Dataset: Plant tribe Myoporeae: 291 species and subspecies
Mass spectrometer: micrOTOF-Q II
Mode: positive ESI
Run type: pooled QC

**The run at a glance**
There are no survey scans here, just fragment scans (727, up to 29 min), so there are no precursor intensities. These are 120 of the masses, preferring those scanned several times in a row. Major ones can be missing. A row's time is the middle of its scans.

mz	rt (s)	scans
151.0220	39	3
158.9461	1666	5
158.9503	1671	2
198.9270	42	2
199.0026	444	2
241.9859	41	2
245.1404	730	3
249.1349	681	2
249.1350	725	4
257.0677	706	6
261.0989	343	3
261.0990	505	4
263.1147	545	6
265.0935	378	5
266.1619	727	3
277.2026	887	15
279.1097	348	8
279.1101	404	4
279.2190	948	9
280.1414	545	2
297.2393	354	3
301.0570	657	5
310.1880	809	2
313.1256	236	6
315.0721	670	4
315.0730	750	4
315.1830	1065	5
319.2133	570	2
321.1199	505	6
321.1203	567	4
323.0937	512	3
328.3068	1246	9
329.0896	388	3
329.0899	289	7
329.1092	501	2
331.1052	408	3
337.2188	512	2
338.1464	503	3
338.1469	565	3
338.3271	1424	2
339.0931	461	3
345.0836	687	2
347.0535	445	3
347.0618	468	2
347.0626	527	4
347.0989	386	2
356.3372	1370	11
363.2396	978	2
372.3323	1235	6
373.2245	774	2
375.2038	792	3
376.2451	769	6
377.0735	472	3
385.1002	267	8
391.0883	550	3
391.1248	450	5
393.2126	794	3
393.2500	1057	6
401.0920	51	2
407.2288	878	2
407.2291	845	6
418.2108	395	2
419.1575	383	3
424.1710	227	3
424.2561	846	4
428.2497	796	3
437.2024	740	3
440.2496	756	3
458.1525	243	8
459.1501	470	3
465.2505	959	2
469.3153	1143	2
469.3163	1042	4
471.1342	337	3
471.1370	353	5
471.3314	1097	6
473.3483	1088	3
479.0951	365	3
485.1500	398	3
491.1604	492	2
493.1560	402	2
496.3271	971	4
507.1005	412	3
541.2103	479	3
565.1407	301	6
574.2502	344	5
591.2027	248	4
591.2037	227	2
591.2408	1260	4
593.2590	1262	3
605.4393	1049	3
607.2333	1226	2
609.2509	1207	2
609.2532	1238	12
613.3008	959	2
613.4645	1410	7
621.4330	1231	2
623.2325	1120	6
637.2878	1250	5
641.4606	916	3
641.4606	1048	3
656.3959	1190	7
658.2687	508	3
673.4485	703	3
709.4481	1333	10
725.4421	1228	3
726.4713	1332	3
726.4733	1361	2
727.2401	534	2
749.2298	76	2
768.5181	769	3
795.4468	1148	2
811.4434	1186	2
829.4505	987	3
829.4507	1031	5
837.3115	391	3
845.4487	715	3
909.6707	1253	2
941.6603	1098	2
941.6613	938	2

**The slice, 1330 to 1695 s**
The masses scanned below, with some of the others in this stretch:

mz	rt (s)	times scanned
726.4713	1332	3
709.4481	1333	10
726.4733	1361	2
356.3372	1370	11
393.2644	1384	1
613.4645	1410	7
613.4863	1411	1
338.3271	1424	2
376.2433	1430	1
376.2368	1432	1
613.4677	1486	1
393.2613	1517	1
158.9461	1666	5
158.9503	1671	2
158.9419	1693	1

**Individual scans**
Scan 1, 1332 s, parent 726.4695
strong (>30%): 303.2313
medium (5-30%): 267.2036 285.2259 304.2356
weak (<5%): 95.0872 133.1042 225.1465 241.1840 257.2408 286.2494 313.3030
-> A weak lead: PE 34:4;O2, C39H70NO10P, [M+H-H2O]+. Estimated probability 0.52.
Peaks: 303.2313 C20H31O2+

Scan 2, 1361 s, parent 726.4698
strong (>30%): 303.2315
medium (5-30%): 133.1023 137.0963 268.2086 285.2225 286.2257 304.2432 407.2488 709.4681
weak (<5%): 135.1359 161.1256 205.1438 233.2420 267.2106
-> A weak lead: PE 34:4;O2, C39H70NO10P, [M+H-H2O]+. Estimated probability 0.51.
Peaks: 133.1023 C10H13+ | 137.0963 C9H13O+ | 268.2086 C19H26N+ | 285.2225 C20H29O+ | 303.2315 C20H31O2+

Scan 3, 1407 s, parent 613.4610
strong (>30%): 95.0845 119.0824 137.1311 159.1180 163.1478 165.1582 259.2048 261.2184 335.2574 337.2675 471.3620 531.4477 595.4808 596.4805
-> Ion formula probably C35H65O8+. A better scan would help confirm this. Estimated probability 0.70.
Ranked candidates for C35H64O8 [M+H]+: 20% Annopentocin A, CCCCCCCCCCCCC(O)C(O)CCC(O)C1CCC(CC(O)CCCCCC(O)CC2=CC(C)OC2=O)O1 | 5% CCCCCCCCCCCCC(O)C1CCC(C(O)CCCCC(O)CCCCCC(O)CC2=CC(C)(O)OC2=O)O1 | 5% Annomuricin B, CCCCCCCCCCCCC(O)C1CCC(C(O)CCCC(O)C(O)CCCCCC(O)CC2=CC(C)OC2=O)O1 | 4% CCCCCCCCC(O)C(O)CCC(O)C1CCC(C(O)CCCCCCCCCCC(O)CC2=CC(C)OC2=O)O1 | 66% not listed
Peaks: 95.0845 C7H11+ | 137.1311 C10H17+ | 159.1180 C12H15+ | 163.1478 C12H19+ | 259.2048 C18H27O+ | 261.2184 C18H29O+ | 335.2574 C21H35O3+ | 471.3620 C27H51O6+

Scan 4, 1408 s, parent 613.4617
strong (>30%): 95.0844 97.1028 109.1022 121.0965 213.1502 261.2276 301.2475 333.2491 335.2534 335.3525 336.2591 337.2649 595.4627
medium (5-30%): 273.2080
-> Ion formula probably C35H65O8+. A better scan would help confirm this.

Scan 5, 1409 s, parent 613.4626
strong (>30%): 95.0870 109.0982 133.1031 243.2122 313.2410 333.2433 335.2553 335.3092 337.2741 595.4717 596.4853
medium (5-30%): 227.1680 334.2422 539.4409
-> Ion formula probably C35H65O8+. A better scan would help confirm this.

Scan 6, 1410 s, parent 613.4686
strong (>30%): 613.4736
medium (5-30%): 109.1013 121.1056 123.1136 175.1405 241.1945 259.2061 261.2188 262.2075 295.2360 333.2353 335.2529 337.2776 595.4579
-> Ion formula probably C35H65O8+. A better scan would help confirm this.

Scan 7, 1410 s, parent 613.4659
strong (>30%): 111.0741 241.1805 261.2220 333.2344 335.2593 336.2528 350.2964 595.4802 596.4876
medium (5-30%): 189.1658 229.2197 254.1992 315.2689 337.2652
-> Ion formula probably C35H65O8+. A better scan would help confirm this.

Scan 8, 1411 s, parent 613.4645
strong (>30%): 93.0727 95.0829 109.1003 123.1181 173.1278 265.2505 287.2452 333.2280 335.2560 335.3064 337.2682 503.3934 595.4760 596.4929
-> Ion formula probably C35H65O8+. A better scan would help confirm this.

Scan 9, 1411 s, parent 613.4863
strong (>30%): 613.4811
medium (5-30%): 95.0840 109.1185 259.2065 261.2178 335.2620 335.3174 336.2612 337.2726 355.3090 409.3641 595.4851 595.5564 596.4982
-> Ion formula probably C39H65O5+.

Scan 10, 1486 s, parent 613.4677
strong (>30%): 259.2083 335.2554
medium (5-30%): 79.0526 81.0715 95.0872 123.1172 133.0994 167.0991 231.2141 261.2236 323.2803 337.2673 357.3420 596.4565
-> Ion formula probably C35H65O8+. Estimated probability 0.51.
Ranked candidates for C35H64O8 [M+H]+: 37% Annomuricin B, CCCCCCCCCCCCC(O)C1CCC(C(O)CCCC(O)C(O)CCCCCC(O)CC2=CC(C)OC2=O)O1 | 63% not listed
Peaks: 79.0526 C6H7+ | 81.0715 C6H9+ | 95.0872 C7H11+ | 123.1172 C9H15+ | 133.0994 C10H13+ | 259.2083 C18H27O+ | 261.2236 C18H29O+ | 335.2554 C21H35O3+

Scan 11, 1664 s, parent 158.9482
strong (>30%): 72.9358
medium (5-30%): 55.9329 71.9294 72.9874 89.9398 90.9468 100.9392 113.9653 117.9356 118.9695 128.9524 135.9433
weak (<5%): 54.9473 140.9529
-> Reads as inorganic or metal-containing ion. Estimated probability 0.80.

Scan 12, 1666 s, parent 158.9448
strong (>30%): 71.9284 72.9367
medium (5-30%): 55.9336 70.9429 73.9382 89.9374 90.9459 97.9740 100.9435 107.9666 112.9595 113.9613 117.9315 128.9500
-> Reads as inorganic or metal-containing ion. Estimated probability 0.80.

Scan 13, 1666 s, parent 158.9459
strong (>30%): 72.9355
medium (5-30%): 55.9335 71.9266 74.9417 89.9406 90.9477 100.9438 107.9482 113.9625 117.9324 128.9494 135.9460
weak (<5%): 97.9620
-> Reads as inorganic or metal-containing ion. Estimated probability 0.80.

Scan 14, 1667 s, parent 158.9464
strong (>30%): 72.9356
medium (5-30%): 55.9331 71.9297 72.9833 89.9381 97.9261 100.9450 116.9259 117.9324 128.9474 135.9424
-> Reads as inorganic or metal-containing ion. Estimated probability 0.80.

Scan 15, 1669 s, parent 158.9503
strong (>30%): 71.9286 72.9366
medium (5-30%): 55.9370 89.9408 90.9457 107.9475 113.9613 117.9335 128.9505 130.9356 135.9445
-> Reads as inorganic or metal-containing ion. Estimated probability 0.80.

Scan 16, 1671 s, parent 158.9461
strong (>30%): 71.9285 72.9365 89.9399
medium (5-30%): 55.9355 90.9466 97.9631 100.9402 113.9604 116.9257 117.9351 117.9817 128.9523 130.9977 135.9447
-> Reads as inorganic or metal-containing ion. Estimated probability 0.80.

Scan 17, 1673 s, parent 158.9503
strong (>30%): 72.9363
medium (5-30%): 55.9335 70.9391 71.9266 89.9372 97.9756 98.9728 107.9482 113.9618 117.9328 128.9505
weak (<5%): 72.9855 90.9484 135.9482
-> Reads as inorganic or metal-containing ion. Estimated probability 0.80.

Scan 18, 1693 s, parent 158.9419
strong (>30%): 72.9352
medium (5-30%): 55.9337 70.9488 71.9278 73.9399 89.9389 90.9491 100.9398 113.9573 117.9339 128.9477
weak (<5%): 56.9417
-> Reads as inorganic or metal-containing ion. Estimated probability 0.80.

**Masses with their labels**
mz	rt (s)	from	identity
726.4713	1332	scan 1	tentatively PE 34:4;O2, C39H70NO10P [M+H-H2O]+
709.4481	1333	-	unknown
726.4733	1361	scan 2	tentatively PE 34:4;O2, C39H70NO10P [M+H-H2O]+
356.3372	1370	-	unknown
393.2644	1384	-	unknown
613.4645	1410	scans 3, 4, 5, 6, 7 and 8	tentatively C35H65O8+
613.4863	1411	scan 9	tentatively C39H65O5+
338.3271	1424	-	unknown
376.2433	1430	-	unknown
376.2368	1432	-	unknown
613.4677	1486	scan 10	tentatively C35H65O8+
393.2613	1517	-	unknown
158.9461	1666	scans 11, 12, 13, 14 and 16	probably an inorganic or metal-containing ion
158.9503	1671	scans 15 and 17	probably an inorganic or metal-containing ion
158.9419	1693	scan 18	probably an inorganic or metal-containing ion